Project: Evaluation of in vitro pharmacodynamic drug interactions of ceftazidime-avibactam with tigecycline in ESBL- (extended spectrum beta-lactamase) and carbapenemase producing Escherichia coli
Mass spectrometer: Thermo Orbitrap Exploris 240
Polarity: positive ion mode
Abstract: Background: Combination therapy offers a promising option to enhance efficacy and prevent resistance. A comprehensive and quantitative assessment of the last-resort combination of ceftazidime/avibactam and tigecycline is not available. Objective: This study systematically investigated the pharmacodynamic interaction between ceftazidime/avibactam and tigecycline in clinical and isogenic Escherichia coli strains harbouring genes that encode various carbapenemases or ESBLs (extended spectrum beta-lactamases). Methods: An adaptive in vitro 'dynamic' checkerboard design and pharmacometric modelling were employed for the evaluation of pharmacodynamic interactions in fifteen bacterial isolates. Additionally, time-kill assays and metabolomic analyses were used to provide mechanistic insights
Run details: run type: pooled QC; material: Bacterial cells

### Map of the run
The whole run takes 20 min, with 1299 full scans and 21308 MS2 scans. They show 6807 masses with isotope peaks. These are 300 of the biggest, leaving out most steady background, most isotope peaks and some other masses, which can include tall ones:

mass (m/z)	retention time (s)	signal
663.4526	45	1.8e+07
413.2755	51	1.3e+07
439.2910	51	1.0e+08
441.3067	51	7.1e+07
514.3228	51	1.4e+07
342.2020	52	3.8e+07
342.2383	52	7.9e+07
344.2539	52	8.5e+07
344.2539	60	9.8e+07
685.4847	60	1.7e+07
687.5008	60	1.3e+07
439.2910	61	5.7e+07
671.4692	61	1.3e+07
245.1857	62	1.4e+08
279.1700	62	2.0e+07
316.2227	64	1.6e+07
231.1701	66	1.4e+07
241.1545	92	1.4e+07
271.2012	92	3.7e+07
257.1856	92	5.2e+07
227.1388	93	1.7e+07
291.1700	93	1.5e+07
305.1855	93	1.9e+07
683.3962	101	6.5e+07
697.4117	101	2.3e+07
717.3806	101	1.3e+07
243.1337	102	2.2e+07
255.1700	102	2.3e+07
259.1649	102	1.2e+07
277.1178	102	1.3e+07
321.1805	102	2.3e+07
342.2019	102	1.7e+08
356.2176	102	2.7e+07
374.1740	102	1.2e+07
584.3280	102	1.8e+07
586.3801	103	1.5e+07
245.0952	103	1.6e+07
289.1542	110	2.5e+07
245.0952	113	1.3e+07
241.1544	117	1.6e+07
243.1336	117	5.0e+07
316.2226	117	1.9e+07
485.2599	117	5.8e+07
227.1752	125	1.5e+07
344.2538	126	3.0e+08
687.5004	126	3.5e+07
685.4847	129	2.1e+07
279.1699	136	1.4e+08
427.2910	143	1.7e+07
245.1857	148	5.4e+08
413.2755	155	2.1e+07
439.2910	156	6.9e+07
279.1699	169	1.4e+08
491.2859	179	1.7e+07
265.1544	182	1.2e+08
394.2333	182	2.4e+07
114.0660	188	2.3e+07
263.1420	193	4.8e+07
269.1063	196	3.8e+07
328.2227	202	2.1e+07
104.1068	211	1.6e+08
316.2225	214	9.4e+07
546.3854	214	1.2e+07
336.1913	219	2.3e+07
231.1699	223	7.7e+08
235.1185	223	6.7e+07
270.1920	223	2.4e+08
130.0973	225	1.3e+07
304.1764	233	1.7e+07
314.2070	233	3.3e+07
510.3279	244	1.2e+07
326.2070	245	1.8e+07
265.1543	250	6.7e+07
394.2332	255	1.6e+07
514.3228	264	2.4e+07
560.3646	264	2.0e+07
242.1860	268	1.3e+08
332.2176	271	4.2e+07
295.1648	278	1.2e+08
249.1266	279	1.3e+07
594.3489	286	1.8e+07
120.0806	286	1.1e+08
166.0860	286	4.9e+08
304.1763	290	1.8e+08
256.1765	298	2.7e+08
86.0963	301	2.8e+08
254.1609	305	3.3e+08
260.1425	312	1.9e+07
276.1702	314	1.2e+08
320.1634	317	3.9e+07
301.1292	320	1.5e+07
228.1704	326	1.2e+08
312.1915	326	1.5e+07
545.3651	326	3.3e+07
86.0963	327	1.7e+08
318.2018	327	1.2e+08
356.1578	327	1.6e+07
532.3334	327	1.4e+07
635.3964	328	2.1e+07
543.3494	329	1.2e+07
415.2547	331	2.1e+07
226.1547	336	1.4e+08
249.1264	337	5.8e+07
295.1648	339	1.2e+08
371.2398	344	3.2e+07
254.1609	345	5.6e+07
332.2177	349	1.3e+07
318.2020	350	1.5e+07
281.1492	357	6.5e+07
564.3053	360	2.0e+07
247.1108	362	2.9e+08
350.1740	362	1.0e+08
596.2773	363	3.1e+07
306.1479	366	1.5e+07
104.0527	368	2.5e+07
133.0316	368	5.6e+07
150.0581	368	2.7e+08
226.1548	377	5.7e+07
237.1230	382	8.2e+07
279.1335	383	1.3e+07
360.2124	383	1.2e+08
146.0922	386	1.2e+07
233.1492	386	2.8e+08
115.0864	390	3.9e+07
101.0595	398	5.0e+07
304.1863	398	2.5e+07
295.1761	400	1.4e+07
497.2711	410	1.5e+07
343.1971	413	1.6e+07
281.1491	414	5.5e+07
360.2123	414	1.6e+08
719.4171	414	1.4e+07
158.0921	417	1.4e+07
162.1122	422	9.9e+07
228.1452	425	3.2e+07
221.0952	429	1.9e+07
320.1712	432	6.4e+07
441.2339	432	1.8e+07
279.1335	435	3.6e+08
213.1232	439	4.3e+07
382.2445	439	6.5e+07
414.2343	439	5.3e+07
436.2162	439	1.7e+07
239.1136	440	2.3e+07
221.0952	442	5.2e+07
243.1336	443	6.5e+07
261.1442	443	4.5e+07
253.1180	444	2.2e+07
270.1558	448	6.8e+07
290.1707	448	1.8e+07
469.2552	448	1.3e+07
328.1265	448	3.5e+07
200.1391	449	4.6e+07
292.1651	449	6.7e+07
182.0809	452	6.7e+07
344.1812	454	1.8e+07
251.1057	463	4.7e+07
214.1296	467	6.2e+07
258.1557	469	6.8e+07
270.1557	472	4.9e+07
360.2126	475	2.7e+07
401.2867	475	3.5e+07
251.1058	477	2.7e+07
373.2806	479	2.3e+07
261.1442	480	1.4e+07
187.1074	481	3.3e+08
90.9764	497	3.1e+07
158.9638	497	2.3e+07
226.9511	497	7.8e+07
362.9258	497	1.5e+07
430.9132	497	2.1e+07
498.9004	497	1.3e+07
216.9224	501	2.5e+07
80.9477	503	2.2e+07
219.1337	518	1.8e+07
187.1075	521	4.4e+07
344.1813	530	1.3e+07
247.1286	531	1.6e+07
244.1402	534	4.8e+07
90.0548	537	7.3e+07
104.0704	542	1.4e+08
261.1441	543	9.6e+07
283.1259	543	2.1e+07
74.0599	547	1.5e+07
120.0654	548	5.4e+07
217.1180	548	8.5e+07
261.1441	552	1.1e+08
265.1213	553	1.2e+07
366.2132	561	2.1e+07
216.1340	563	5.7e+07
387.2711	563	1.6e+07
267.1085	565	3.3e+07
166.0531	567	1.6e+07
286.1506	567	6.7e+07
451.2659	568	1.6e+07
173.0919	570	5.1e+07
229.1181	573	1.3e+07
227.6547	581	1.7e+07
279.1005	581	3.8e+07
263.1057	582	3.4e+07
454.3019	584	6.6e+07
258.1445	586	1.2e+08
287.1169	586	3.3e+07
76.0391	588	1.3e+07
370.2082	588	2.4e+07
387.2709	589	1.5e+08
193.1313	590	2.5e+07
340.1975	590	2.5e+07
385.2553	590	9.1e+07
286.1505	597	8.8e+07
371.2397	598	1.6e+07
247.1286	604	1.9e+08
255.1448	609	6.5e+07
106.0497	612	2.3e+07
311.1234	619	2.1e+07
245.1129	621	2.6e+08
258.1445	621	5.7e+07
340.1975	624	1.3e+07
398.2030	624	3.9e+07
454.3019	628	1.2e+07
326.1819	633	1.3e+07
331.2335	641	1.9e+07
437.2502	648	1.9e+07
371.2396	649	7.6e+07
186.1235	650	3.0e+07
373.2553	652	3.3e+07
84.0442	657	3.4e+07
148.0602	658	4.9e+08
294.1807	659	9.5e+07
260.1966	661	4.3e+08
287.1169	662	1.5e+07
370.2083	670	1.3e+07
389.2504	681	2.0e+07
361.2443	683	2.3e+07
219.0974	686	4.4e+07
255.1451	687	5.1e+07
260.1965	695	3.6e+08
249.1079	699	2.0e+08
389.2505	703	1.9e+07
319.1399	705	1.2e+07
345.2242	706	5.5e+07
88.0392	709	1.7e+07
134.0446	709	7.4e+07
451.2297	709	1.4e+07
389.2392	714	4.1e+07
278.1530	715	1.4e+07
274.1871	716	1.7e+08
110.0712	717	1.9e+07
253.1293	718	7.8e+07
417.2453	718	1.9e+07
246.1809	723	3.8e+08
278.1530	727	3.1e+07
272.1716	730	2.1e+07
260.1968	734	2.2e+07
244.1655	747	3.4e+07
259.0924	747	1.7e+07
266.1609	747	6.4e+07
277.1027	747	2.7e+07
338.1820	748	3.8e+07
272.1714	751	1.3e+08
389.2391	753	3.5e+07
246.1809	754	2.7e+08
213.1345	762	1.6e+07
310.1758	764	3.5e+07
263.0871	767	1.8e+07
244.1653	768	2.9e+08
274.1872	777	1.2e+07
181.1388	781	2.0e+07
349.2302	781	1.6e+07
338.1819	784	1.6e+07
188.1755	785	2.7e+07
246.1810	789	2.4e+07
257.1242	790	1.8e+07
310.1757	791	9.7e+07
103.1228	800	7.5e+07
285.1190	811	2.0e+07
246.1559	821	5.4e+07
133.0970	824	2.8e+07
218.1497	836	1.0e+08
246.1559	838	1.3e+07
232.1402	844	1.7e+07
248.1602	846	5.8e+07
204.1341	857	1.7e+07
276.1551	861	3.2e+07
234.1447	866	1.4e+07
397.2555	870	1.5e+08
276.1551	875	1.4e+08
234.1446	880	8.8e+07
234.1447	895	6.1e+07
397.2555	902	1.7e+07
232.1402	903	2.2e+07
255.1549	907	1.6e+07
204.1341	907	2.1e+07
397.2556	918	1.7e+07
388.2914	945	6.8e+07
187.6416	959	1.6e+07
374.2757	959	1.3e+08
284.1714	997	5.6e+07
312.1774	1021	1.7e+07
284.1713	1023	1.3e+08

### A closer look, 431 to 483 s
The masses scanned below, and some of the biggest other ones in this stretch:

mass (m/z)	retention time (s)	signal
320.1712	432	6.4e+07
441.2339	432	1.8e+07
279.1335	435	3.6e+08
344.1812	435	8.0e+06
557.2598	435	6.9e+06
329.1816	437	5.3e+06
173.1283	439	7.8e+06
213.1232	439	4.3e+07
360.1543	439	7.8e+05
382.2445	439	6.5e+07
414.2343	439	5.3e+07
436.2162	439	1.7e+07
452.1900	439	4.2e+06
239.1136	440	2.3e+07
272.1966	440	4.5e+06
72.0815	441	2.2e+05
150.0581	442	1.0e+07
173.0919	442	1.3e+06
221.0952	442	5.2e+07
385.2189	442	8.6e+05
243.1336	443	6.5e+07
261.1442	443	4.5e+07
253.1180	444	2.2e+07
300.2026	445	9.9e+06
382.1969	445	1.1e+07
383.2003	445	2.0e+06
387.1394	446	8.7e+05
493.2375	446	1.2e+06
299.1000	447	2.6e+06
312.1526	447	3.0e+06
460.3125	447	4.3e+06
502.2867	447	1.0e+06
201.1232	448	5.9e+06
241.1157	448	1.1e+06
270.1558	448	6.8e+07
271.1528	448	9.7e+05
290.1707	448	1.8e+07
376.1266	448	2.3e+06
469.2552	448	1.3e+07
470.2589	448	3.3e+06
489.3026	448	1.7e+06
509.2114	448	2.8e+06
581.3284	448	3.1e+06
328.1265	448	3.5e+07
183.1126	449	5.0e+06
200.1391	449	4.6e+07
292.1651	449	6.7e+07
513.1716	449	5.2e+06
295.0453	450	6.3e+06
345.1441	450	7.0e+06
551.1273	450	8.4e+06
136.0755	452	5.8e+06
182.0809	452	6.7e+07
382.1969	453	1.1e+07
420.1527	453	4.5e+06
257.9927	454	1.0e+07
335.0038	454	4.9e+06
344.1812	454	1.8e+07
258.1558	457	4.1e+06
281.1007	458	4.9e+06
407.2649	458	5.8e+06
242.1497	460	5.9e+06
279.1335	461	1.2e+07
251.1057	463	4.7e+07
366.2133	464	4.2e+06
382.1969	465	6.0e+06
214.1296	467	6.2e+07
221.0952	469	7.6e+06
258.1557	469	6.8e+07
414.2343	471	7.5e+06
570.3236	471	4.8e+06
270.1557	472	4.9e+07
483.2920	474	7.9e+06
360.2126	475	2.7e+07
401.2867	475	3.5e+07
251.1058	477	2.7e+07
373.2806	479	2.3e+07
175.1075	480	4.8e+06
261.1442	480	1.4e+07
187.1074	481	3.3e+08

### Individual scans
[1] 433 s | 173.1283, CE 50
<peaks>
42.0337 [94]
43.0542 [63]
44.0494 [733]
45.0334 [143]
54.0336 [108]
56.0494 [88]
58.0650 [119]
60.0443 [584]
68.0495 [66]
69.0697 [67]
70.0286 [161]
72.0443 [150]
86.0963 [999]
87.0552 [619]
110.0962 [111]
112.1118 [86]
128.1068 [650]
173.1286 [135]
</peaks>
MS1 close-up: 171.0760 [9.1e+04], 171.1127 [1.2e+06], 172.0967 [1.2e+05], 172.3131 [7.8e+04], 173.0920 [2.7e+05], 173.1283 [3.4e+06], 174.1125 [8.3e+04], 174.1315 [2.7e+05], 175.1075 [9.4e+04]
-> Ion formula C8H17N2O2+; adduct and structure open.
Fragment ions: 42.0337 C2H4N+; 43.0542 C3H7+; 44.0494 C2H6N+; 45.0334 C2H5O+; 54.0336 C3H4N+; 56.0494 C3H6N+; 58.0650 C3H8N+; 60.0443 C2H6NO+; 68.0495 C4H6N+; 69.0697 C5H9+; 70.0286 C3H4NO+; 72.0443 C3H6NO+; 86.0963 C5H12N+ loss of C3H5NO2; 87.0552 C3H7N2O+ loss of C5H10O; 110.0962 C7H12N+ loss of CH5NO2; 112.1118 C7H14N+ loss of CH3NO2; 128.1068 C7H14NO+ loss of CH3NO; 173.1286 precursor

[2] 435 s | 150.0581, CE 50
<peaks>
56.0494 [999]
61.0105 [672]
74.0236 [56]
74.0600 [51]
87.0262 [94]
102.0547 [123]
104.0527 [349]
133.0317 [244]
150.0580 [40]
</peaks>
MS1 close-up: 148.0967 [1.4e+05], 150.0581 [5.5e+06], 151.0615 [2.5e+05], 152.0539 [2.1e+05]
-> Putatively Methionine (C5H11NO2S, [M+H]+): CSCCC(N)C(=O)O. Class: Carboxylic acids and derivatives.
Fragment ions: 56.0494 C3H6N+ loss of C2H6O2S; 61.0105 C2H5S+ loss of C3H7NO2; 74.0236 C2H4NO2+ loss of C3H8S; 74.0600 C3H8NO+ loss of C2H4OS; 87.0262 C4H7S+ loss of CH5NO2; 102.0547 C4H8NO2+ loss of CH4S; 104.0527 C4H10NS+ loss of CH2O2; 133.0317 C5H9O2S+ loss of NH3; 150.0580 precursor

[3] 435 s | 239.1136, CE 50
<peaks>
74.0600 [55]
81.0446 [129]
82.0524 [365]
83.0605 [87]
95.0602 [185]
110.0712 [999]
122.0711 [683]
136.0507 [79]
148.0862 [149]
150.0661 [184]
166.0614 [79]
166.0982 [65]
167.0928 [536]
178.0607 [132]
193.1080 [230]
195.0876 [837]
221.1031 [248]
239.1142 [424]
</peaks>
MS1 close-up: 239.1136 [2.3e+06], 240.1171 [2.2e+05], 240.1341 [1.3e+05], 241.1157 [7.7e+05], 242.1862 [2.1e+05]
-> C10H15N4O3+; most likely C10H14N4O3 as [M+H]+. No structure assigned. Class: Carboxylic acids and derivatives.
Chance of each structure: CC(O)C1NC(=O)C(Cc2cnc[nH]2)NC1=O as [M+H]+ (in silico) (0.13); Thr-His, CC(O)C(N)C(=O)NC(Cc1cnc[nH]1)C(=O)O as [M+H-H2O]+ (0.10); other (0.77)
Fragment ions: 74.0600 C3H8NO+; 81.0446 C4H5N2+; 83.0605 C4H7N2+; 95.0602 C5H7N2+; 110.0712 C5H8N3+; 122.0711 C6H8N3+; 136.0507 C6H6N3O+; 148.0862 C8H10N3+ loss of C2H5NO3; 150.0661 C7H8N3O+ loss of C3H7NO2; 166.0614 C7H8N3O2+ loss of C3H7NO; 166.0982 C8H12N3O+ loss of C2H3NO2; 167.0928 C7H11N4O+ loss of C3H4O2; 178.0607 C8H8N3O2+ loss of C2H7NO; 193.1080 C9H13N4O+ loss of CH2O2; 195.0876 C8H11N4O2+ loss of C2H4O; 221.1031 C10H13N4O2+ loss of H2O; 239.1142 precursor

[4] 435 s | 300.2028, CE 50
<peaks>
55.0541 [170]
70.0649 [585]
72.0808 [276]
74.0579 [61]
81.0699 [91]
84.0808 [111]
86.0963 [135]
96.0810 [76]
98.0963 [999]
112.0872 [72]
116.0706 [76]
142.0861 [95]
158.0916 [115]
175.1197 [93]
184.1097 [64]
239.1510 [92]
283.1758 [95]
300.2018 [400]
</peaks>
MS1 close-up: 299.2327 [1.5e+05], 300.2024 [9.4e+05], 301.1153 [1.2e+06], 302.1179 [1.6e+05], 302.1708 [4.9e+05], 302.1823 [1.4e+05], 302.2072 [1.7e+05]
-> C13H26N5O3+; most likely C13H25N5O3 as [M+H]+. No structure assigned. Class: Carboxylic acids and derivatives.
Fragment ions: 55.0541 C4H7+; 70.0649 C4H8N+; 72.0808 C4H10N+; 81.0699 C6H9+; 84.0808 C5H10N+; 86.0963 C5H12N+; 96.0810 C6H10N+; 98.0963 C6H12N+; 112.0872 C5H10N3+; 116.0706 C5H10NO2+; 142.0861 C7H12NO2+; 158.0916 C6H12N3O2+; 175.1197 C6H15N4O2+; 283.1758 C13H23N4O3+ loss of NH3; 300.2018 precursor

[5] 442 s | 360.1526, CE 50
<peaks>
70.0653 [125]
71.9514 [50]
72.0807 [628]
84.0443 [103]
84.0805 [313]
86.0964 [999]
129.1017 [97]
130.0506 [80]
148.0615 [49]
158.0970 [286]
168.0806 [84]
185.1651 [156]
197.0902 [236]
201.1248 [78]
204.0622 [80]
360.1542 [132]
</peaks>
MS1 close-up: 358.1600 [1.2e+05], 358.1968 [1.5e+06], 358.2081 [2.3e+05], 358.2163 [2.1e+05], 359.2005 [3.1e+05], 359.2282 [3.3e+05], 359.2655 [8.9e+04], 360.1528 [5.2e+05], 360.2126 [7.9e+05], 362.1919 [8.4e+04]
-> C16H23N3NaO5+; most likely C16H23N3O5 as [M+Na]+. No structure assigned. This ion alone may not settle the call.
Fragment ions: 70.0653 C4H8N+; 72.0807 C4H10N+; 84.0443 C4H6NO+; 84.0805 C5H10N+; 86.0964 C5H12N+; 129.1017 C6H13N2O+; 130.0506 C5H8NO3+; 158.0970 C11H12N+; 168.0806 C12H10N+; 185.1651 C10H21N2O+; 197.0902 C7H14N2NaO3+; 201.1248 C12H18NaO+; 360.1542 precursor

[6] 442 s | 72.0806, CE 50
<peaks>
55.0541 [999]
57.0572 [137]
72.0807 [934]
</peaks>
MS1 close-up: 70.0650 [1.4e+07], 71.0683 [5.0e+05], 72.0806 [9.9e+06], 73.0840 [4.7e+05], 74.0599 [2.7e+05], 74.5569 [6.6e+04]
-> Ion formula C4H10N+; adduct and structure open.
Fragment ions: 55.0541 C4H7+ loss of NH3; 72.0807 precursor

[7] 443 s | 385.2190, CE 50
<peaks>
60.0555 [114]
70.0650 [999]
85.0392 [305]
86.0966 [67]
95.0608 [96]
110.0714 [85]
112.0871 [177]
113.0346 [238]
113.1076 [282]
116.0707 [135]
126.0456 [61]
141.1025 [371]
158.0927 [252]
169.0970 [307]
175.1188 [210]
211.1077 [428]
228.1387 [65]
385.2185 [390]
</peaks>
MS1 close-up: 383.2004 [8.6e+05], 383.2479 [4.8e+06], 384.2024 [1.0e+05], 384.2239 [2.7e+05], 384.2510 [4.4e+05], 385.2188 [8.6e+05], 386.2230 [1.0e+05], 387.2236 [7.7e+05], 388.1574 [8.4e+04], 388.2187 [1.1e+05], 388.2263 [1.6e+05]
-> Ion formula probably C16H29N6O5+.
Fragment ions: 70.0650 C4H8N+; 85.0392 C3H5N2O+; 86.0966 C5H12N+; 95.0608 C5H7N2+; 110.0714 C5H8N3+; 112.0871 C5H10N3+; 113.0346 C4H5N2O2+; 113.1076 C6H13N2+; 116.0707 C5H10NO2+; 141.1025 C7H13N2O+; 158.0927 C6H12N3O2+; 169.0970 C8H13N2O2+; 175.1188 C6H15N4O2+; 211.1077 C10H15N2O3+; 385.2185 precursor

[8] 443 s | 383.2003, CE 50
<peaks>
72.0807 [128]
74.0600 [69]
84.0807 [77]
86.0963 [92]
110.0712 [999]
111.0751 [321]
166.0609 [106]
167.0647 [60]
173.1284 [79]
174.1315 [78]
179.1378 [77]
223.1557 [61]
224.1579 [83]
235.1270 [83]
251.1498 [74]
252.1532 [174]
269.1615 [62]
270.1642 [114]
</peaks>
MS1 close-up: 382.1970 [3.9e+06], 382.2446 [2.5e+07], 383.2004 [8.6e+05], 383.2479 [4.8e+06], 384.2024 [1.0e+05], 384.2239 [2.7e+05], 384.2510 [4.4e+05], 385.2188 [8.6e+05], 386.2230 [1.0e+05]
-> C18H28N3O6+; most likely C18H27N3O6 as [M+H]+. No structure assigned. The selected precursor is its M+1 isotope peak. The spectrum may be mixed.

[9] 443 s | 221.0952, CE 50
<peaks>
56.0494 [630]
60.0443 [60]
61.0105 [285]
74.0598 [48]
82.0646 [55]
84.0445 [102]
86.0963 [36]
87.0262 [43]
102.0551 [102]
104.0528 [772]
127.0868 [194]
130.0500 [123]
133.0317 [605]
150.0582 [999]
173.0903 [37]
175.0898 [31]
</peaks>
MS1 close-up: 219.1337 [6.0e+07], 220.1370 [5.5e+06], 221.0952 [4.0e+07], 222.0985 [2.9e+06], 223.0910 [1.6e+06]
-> Likely Alanyl-methionine, CSCCC(NC(=O)C(C)N)C(=O)O or a close isomer (C8H16N2O3S, [M+H]+). Class: Carboxylic acids and derivatives.
Fragment ions: 56.0494 C3H6N+; 60.0443 C2H6NO+; 61.0105 C2H5S+; 74.0598 C3H8NO+; 82.0646 C5H8N+; 84.0445 C4H6NO+; 87.0262 C4H7S+; 102.0551 C4H8NO2+; 104.0528 C4H10NS+; 127.0868 C6H11N2O+ loss of C2H6O2S; 130.0500 C5H8NO3+ loss of C3H9NS; 133.0317 C5H9O2S+ loss of C3H8N2O; 150.0582 C5H12NO2S+ loss of C3H5NO

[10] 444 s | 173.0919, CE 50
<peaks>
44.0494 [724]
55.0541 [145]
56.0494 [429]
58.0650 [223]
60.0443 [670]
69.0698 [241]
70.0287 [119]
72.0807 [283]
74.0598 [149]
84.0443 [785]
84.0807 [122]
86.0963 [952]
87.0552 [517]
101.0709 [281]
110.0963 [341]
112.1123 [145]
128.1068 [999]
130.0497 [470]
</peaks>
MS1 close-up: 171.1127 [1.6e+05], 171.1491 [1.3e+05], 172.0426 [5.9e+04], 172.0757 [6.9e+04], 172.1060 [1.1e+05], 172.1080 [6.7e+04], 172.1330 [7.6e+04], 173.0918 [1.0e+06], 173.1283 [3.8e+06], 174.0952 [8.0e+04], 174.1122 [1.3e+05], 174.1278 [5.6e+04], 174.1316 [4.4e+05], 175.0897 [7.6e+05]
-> Ion formula C7H13N2O3+; adduct and structure open. The spectrum may be mixed.
Fragment ions: 44.0494 C2H6N+; 55.0541 C4H7+; 56.0494 C3H6N+; 58.0650 C3H8N+; 60.0443 C2H6NO+; 69.0698 C5H9+; 70.0287 C3H4NO+; 72.0807 C4H10N+; 74.0598 C3H8NO+ loss of C4H5NO2; 84.0443 C4H6NO+ loss of C3H7NO2; 84.0807 C5H10N+ loss of C2H3NO3; 86.0963 C5H12N+ loss of C2HNO3; 87.0552 C3H7N2O+ loss of C4H6O2; 101.0709 C4H9N2O+ loss of C3H4O2; 130.0497 C5H8NO3+ loss of C2H5N

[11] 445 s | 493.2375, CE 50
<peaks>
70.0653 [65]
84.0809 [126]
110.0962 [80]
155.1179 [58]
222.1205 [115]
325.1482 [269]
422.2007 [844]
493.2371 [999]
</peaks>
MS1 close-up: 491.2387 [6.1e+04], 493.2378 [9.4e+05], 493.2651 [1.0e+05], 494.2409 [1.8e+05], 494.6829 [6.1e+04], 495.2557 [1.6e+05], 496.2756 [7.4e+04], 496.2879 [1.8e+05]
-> Ion formula probably C20H34N6NaO7+.
Fragment ions: 70.0653 C4H8N+; 84.0809 C5H10N+; 110.0962 C7H12N+; 155.1179 C8H15N2O+; 222.1205 C9H17N3NaO2+; 325.1482 C12H22N4NaO5+; 422.2007 C17H29N5NaO6+ loss of C3H5NO; 493.2371 precursor

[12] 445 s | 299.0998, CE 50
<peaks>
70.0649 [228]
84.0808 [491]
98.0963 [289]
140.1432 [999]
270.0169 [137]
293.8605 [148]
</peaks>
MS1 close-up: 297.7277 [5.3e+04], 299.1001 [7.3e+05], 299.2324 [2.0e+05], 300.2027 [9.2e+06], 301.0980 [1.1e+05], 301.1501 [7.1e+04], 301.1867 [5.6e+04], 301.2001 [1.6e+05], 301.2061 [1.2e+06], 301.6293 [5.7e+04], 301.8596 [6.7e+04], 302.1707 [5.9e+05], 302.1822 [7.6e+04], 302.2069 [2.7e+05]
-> C11H20KN2O5+; most likely C11H20N2O5 as [M+K]+. No structure assigned. This ion alone may not settle the call.
Fragment ions: 70.0649 C4H8N+; 84.0808 C5H10N+; 98.0963 C6H12N+; 140.1432 C9H18N+

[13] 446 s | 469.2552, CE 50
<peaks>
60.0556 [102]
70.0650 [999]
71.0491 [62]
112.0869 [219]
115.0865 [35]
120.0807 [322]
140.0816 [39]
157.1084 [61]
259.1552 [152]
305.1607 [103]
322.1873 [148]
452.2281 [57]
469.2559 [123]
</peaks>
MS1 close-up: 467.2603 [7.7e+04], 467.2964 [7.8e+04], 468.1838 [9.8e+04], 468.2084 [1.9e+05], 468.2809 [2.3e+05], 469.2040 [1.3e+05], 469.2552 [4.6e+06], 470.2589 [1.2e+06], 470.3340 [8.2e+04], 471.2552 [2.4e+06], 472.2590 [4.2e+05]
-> Likely Arg-Phe-Phe, NC(N)=NCCCC(N)C(=O)NC(Cc1ccccc1)C(=O)NC(Cc1ccccc1)C(=O)O or a close isomer (C24H32N6O4, [M+H]+). Class: Polypeptides.
Fragment ions: 70.0650 C4H8N+; 71.0491 C4H7O+; 112.0869 C5H10N3+; 120.0807 C8H10N+; 157.1084 C6H13N4O+; 259.1552 C14H19N4O+; 305.1607 C15H21N4O3+; 322.1873 C15H24N5O3+; 452.2281 C24H30N5O4+ loss of NH3; 469.2559 precursor

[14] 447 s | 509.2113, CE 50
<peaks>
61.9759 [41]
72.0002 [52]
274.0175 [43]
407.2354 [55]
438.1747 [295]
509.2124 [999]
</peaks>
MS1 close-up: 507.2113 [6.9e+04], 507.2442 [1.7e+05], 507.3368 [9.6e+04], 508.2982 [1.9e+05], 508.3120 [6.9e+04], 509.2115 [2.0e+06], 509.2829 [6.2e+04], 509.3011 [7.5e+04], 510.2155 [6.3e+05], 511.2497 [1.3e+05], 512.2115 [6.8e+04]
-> Ion formula probably C23H30N6NaO6+. This scan alone may not settle the call.
Fragment ions: 274.0175 C8H5N5NaO5+; 438.1747 C20H25N5NaO5+ loss of C3H5NO; 509.2124 precursor

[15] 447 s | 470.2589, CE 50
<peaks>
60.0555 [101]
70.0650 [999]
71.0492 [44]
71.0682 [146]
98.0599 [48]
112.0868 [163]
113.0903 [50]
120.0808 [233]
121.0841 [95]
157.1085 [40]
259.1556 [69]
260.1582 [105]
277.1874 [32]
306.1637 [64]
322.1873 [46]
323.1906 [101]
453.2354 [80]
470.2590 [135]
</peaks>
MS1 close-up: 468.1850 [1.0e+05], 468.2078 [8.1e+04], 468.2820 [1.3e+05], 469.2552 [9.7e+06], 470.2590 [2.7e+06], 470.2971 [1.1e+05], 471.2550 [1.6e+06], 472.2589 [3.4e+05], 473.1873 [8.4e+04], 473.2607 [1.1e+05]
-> [M+H]+ of C24H32N6O4; a weak lead is Arg-Phe-Phe, NC(N)=NCCCC(N)C(=O)NC(Cc1ccccc1)C(=O)NC(Cc1ccccc1)C(=O)O or something close to it. Class: Polypeptides. The selected precursor is its M+1 isotope peak.

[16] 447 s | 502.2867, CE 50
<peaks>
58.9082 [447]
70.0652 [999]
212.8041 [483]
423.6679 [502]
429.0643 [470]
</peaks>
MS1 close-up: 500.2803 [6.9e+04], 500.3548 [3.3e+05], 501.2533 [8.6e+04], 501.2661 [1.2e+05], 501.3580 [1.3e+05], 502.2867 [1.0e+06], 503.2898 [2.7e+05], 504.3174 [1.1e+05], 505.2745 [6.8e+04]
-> Ion formula probably C22H40N5O8+. This ion alone may not settle the call. Some main peaks are unassigned, so the spectrum may be mixed.

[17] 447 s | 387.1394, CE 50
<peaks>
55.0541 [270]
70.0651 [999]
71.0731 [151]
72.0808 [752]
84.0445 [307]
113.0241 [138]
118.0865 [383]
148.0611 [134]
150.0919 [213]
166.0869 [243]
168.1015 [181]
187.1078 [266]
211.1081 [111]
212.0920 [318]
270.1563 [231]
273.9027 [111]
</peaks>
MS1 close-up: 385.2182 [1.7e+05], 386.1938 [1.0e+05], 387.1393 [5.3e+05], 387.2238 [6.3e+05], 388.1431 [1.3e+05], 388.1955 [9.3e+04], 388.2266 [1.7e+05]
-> Ion formula probably C16H23N2O9+. This scan alone may not settle the call. The spectrum may be mixed.
Fragment ions: 55.0541 C4H7+; 70.0651 C4H8N+; 72.0808 C4H10N+; 84.0445 C4H6NO+; 113.0241 C5H5O3+; 118.0865 C5H12NO2+; 148.0611 C5H10NO4+; 150.0919 C9H12NO+; 166.0869 C9H12NO2+; 168.1015 C9H14NO2+; 187.1078 C8H15N2O3+; 211.1081 C10H15N2O3+; 212.0920 C10H14NO4+; 270.1563 C13H22N2O4+•

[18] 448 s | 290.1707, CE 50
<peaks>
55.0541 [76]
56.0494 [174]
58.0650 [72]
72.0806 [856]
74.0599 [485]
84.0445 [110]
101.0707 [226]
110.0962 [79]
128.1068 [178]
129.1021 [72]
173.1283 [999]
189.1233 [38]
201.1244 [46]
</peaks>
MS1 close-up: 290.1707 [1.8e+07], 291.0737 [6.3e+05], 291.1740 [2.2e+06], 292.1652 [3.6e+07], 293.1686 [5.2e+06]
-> [M+H]+ of C12H23N3O5; a weak lead is Thr-Val-Ala, CC(NC(=O)C(NC(=O)C(N)C(C)O)C(C)C)C(=O)O or something close to it.
Fragment ions: 55.0541 C4H7+; 56.0494 C3H6N+; 58.0650 C3H8N+; 72.0806 C4H10N+; 74.0599 C3H8NO+; 84.0445 C4H6NO+; 101.0707 C4H9N2O+; 110.0962 C7H12N+; 128.1068 C7H14NO+; 129.1021 C6H13N2O+; 173.1283 C8H17N2O2+

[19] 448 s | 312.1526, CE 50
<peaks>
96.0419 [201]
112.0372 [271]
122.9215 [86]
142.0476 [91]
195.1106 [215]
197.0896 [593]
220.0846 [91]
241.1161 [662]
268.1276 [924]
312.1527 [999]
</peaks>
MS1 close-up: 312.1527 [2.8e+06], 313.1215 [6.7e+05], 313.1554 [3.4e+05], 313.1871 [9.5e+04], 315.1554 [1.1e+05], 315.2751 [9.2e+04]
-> Elutes with scan 18, and the two masses fit one molecule, C12H23N3O5, as [M+H]+ there and [M+Na]+ here. So this ion is probably C12H23N3NaO5+.
Chance of each structure for C12H23N3O5 [M+Na]+: Thr-Val-Ala, CC(NC(=O)C(NC(=O)C(N)C(C)O)C(C)C)C(=O)O (0.45); other (0.55)
Fragment ions: 96.0419 C3H7NNaO+; 112.0372 C3H7NNaO2+; 142.0476 C4H9NNaO3+; 195.1106 C8H16N2NaO2+; 197.0896 C7H14N2NaO3+; 241.1161 C9H18N2NaO4+ loss of C3H5NO; 312.1527 precursor

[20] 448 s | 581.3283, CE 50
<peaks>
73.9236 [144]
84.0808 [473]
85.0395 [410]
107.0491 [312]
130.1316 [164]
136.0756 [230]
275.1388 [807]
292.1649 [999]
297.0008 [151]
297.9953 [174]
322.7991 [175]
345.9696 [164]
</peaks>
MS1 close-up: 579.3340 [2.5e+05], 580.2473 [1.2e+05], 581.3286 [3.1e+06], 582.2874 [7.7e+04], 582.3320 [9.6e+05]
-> Small ions: 136.0756 C8H10NO+, 107.0491 C7H7O+, 85.0395 C3H5N2O+, 84.0808 C5H10N+. Often a marker: 136.0756 (tyrosine immonium), 84.0808 (lysine or pipecolate immonium); isomers are possible. Ranked ion formulas (unconfirmed): C27H45N6O8+ 0.31.

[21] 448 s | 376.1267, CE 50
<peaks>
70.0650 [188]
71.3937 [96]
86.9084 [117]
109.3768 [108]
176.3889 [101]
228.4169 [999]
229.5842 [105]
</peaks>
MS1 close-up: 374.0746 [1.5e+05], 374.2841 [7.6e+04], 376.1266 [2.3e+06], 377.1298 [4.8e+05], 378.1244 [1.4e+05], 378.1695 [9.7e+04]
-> Ion formula C16H23KN3O5+; adduct and structure open. This ion alone may not settle the call. Some main peaks are unassigned, so the spectrum may be mixed.

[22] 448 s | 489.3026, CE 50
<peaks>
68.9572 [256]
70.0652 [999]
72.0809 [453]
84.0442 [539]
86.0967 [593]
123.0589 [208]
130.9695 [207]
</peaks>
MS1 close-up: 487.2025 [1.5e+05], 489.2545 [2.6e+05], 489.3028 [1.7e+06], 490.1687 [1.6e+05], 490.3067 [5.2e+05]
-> Small ions: 86.0967 C5H12N+, 84.0442 C4H6NO+, 72.0809 C4H10N+, 70.0652 C4H8N+. Often a marker: 86.0967 (leucine or isoleucine immonium), 84.0442 (glutamate or glutamine fragment), 70.0652 (proline immonium); isomers are possible.

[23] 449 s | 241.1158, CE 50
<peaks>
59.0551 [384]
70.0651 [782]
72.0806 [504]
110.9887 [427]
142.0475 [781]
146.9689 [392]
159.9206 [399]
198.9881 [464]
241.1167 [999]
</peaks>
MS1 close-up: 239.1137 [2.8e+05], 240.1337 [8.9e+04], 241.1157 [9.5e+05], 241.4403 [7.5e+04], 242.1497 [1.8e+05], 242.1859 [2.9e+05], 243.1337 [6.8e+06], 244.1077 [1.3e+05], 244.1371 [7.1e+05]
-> C9H18N2NaO4+; most likely C9H18N2O4 as [M+Na]+. No structure assigned. Class: Carboxylic acids and derivatives. This scan alone may not settle the call.
Fragment ions: 70.0651 C4H8N+; 72.0806 C4H10N+; 142.0475 C4H9NNaO3+ loss of C5H9NO; 241.1167 precursor

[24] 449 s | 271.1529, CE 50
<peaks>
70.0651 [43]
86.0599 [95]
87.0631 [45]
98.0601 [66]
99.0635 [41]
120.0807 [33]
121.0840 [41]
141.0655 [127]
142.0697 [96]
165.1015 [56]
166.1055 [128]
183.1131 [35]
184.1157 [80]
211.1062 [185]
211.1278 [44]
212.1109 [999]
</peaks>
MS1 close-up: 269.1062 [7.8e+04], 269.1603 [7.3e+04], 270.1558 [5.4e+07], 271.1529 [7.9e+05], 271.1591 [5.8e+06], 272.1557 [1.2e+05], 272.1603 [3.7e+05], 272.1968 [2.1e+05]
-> Small ions: 98.0601 C5H8NO+, 86.0599 C4H8NO+. The spectrum may be mixed.

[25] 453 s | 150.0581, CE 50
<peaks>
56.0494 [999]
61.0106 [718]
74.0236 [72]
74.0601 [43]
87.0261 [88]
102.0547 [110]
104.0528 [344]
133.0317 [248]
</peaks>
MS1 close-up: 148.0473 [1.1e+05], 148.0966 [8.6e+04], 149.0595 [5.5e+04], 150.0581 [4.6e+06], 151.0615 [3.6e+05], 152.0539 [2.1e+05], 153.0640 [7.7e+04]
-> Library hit: Methionine; C5H11NO2S; [M+H]+; CSCCC(N)C(=O)O. Belongs to Organic acids and derivatives / Carboxylic acids and derivatives.
Fragment ions: 56.0494 C3H6N+ loss of C2H6O2S; 61.0106 C2H5S+ loss of C3H7NO2; 74.0236 C2H4NO2+ loss of C3H8S; 74.0601 C3H8NO+ loss of C2H4OS; 87.0261 C4H7S+ loss of CH5NO2; 102.0547 C4H8NO2+ loss of CH4S; 104.0528 C4H10NS+ loss of CH2O2; 133.0317 C5H9O2S+ loss of NH3

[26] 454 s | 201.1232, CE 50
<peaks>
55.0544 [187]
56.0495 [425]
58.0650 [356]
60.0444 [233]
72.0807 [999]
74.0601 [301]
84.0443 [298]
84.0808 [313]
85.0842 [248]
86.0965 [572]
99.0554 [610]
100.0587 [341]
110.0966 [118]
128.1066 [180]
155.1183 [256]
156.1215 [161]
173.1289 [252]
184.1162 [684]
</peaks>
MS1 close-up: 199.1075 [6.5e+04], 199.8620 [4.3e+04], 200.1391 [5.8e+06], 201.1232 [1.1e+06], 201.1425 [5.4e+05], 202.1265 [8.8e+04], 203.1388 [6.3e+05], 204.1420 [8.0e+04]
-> Ion formula C9H17N2O3+; adduct and structure open.
Chance of each structure for C9H16N2O3 [M+H]+: 3-[(1R)-1-hydroxyethyl]-6-propan-2-ylpiperazine-2,5-dione, CC(C)C1NC(=O)C(C(C)O)NC1=O (0.15); other (0.85)
Fragment ions: 55.0544 C4H7+; 56.0495 C3H6N+; 58.0650 C3H8N+; 60.0444 C2H6NO+; 72.0807 C4H10N+; 74.0601 C3H8NO+; 84.0443 C4H6NO+; 84.0808 C5H10N+; 86.0965 C5H12N+; 99.0554 C4H7N2O+; 110.0966 C7H12N+ loss of C2H5NO3; 128.1066 C7H14NO+ loss of C2H3NO2; 155.1183 C8H15N2O+ loss of CH2O2; 173.1289 C8H17N2O2+ loss of CO

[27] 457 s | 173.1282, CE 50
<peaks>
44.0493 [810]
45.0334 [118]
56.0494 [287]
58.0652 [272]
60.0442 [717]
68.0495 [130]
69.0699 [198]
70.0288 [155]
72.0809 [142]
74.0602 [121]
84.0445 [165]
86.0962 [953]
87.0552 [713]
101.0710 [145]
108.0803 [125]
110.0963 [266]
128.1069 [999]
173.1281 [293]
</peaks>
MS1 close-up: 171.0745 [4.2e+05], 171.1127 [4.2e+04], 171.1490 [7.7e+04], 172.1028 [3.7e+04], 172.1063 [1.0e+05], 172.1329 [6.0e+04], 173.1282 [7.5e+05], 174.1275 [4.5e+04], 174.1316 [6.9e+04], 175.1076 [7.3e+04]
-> Ion formula C8H17N2O2+; adduct and structure open.
Fragment ions: 44.0493 C2H6N+; 45.0334 C2H5O+; 56.0494 C3H6N+; 58.0652 C3H8N+; 60.0442 C2H6NO+; 68.0495 C4H6N+; 69.0699 C5H9+; 70.0288 C3H4NO+; 72.0809 C4H10N+; 74.0602 C3H8NO+ loss of C5H9NO; 84.0445 C4H6NO+ loss of C4H11NO; 86.0962 C5H12N+ loss of C3H5NO2; 87.0552 C3H7N2O+ loss of C5H10O; 101.0710 C4H9N2O+ loss of C4H8O; 108.0803 C7H10N+; 110.0963 C7H12N+ loss of CH5NO2; 128.1069 C7H14NO+ loss of CH3NO; 173.1281 precursor

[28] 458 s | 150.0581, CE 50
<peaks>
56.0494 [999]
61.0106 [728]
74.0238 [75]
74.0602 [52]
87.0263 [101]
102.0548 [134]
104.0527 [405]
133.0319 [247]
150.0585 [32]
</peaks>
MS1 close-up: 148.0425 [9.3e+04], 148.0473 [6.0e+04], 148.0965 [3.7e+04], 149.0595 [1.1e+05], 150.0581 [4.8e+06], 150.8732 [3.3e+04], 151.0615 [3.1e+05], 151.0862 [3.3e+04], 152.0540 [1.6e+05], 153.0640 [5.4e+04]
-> Methionine, C5H11NO2S, [M+H]+, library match (level 2). SMILES CSCCC(N)C(=O)O. (Organic acids and derivatives > Carboxylic acids and derivatives).
Fragment ions: 56.0494 C3H6N+ loss of C2H6O2S; 61.0106 C2H5S+ loss of C3H7NO2; 74.0238 C2H4NO2+ loss of C3H8S; 74.0602 C3H8NO+ loss of C2H4OS; 87.0263 C4H7S+ loss of CH5NO2; 102.0548 C4H8NO2+ loss of CH4S; 104.0527 C4H10NS+ loss of CH2O2; 133.0319 C5H9O2S+ loss of NH3; 150.0585 precursor

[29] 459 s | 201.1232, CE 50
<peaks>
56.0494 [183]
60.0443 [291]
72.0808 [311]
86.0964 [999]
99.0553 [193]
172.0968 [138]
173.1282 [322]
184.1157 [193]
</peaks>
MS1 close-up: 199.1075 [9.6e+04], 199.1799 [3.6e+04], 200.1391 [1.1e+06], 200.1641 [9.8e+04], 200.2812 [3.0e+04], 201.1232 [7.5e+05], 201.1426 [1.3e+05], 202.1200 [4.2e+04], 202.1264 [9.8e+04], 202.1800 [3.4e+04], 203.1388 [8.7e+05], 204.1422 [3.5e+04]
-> Ion formula C9H17N2O3+; adduct and structure open.
Chance of each structure for C9H16N2O3 [M+H]+: Cyclo-(Ile-Ser), CCC(C)C1NC(=O)C(CO)NC1=O (0.10); CC(C)CC1N=C(O)C(CO)N=C1O (0.04); other (0.86)
Fragment ions: 56.0494 C3H6N+; 60.0443 C2H6NO+; 72.0808 C4H10N+; 86.0964 C5H12N+; 99.0553 C4H7N2O+; 172.0968 C8H14NO3+ loss of CH3N; 173.1282 C8H17N2O2+ loss of CO

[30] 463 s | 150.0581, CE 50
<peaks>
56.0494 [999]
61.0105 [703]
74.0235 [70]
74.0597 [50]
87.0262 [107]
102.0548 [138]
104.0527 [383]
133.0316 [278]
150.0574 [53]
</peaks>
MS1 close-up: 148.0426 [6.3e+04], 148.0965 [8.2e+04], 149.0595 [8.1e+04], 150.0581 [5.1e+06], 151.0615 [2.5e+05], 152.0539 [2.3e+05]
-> Putatively Methionine (C5H11NO2S, [M+H]+): CSCCC(N)C(=O)O. (Carboxylic acids and derivatives).
Fragment ions: 56.0494 C3H6N+ loss of C2H6O2S; 61.0105 C2H5S+ loss of C3H7NO2; 74.0235 C2H4NO2+ loss of C3H8S; 74.0597 C3H8NO+ loss of C2H4OS; 87.0262 C4H7S+ loss of CH5NO2; 102.0548 C4H8NO2+ loss of CH4S; 104.0527 C4H10NS+ loss of CH2O2; 133.0316 C5H9O2S+ loss of NH3; 150.0574 precursor

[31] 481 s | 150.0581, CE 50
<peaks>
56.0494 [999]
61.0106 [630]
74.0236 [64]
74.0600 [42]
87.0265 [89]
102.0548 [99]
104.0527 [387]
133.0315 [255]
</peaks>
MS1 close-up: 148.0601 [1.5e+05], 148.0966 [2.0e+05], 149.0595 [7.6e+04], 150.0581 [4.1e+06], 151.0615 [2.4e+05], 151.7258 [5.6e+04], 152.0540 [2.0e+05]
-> Level 2: Methionine | C5H11NO2S | [M+H]+ | CSCCC(N)C(=O)O Stereochemistry is not determined. Belongs to Organic acids and derivatives / Carboxylic acids and derivatives.
Fragment ions: 56.0494 C3H6N+ loss of C2H6O2S; 61.0106 C2H5S+ loss of C3H7NO2; 74.0236 C2H4NO2+ loss of C3H8S; 74.0600 C3H8NO+ loss of C2H4OS; 87.0265 C4H7S+ loss of CH5NO2; 102.0548 C4H8NO2+ loss of CH4S; 104.0527 C4H10NS+ loss of CH2O2; 133.0315 C5H9O2S+ loss of NH3

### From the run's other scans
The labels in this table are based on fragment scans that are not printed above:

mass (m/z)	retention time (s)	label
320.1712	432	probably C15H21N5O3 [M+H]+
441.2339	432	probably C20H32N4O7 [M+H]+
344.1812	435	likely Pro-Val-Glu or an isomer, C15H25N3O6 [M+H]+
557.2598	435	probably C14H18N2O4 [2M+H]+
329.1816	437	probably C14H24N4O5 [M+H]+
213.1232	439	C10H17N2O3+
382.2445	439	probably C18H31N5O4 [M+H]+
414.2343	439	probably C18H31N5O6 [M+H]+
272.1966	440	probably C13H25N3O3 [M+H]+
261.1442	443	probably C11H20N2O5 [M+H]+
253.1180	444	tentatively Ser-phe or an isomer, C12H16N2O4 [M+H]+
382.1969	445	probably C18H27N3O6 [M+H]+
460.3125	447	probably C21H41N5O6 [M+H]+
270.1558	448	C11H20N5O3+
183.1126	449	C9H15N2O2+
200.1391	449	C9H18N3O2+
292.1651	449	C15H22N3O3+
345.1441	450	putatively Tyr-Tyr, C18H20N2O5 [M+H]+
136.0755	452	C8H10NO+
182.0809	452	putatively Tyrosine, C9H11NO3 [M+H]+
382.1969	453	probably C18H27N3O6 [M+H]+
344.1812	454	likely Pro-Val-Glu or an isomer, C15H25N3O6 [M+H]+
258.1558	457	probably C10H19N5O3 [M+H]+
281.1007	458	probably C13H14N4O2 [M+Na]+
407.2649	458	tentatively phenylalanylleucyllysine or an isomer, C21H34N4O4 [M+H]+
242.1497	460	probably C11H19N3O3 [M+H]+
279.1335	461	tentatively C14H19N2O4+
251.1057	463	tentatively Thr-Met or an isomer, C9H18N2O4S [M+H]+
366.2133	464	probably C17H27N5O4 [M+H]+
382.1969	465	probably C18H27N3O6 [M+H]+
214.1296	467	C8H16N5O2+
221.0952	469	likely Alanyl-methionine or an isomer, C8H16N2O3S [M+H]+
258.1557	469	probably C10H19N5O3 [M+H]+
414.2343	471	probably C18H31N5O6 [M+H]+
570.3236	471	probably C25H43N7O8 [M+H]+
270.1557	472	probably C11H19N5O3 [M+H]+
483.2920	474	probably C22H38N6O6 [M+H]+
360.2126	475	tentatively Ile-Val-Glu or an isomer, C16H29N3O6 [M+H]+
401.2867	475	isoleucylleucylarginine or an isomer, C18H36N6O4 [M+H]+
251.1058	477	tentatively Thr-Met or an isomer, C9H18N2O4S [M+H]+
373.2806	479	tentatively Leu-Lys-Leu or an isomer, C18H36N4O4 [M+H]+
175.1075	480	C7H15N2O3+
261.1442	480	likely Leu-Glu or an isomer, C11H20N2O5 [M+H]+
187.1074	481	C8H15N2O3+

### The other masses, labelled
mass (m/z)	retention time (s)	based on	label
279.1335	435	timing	probably [M+H]+ of the molecule that gives 557.2598 (C14H18N2O4)
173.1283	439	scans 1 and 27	C8H17N2O2+
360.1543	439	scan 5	probably C16H23N3O5 [M+Na]+
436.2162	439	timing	probably [M+Na]+ of the molecule that gives 414.2343 (C18H31N5O6)
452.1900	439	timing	probably [M+K]+ of the molecule that gives 414.2343 (C18H31N5O6)
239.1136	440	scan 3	probably C10H14N4O3 [M+H]+
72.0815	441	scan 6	C4H10N+
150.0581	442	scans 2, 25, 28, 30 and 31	putatively Methionine, C5H11NO2S [M+H]+
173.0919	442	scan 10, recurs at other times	C7H13N2O3+ (the spectrum may be mixed) (perhaps background, or a peak's tail)
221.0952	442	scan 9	likely Alanyl-methionine or an isomer, C8H16N2O3S [M+H]+
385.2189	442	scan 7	tentatively C16H29N6O5+
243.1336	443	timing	probably [M+H-H2O]+ of the molecule that gives 261.1442 (C11H20N2O5)
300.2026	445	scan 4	probably C13H25N5O3 [M+H]+
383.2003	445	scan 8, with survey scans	probably an isotope peak of 382.1969
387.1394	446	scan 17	tentatively C16H23N2O9+ (the spectrum may be mixed)
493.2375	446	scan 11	tentatively C20H34N6NaO7+
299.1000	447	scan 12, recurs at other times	probably C11H20N2O5 [M+K]+ (perhaps background, or a peak's tail)
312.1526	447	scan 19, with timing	probably [M+Na]+ of the molecule that gives 290.1707 (tentatively Thr-Val-Ala or an isomer)
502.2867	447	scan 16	tentatively C22H40N5O8+ (the spectrum may be mixed)
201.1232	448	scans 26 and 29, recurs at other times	C9H17N2O3+ (perhaps background, or a peak's tail)
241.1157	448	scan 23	probably C9H18N2O4 [M+Na]+
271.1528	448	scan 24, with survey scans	probably an isotope peak of 270.1558
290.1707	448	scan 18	tentatively Thr-Val-Ala or an isomer, C12H23N3O5 [M+H]+
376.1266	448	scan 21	probably C16H23KN3O5+ (the spectrum may be mixed)
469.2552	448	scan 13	likely Arg-Phe-Phe or an isomer, C24H32N6O4 [M+H]+
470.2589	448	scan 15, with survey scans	probably an isotope peak of 469.2552
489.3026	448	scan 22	not assigned
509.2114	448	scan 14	tentatively C23H30N6NaO6+
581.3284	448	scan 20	not assigned
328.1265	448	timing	probably [M+K]+ of the molecule that gives 290.1707 (tentatively Thr-Val-Ala or an isomer)
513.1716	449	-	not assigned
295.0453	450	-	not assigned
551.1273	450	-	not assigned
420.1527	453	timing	probably [M+K]+ of the molecule that gives 382.1969 (C18H27N3O6)
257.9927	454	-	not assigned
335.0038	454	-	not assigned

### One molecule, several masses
- At 435 s, 2 masses probably come from one molecule, C14H18N2O4: 557.2598 [2M+H]+ and 279.1335 [M+H]+.
- At 439 s, 3 masses probably come from one molecule, C18H31N5O6: 414.2343 [M+H]+, 436.2162 [M+Na]+ and 452.1900 [M+K]+.
- At 443 s, 2 masses probably come from one molecule, C11H20N2O5: 261.1442 [M+H]+ and 243.1336 [M+H-H2O]+.
- At 448 s, 3 masses probably come from one molecule, tentatively Thr-Val-Ala or an isomer (C12H23N3O5): 290.1707 [M+H]+, 312.1526 [M+Na]+ and 328.1265 [M+K]+.
- At 453 s, 2 masses probably come from one molecule, C18H27N3O6: 382.1969 [M+H]+ and 420.1527 [M+K]+.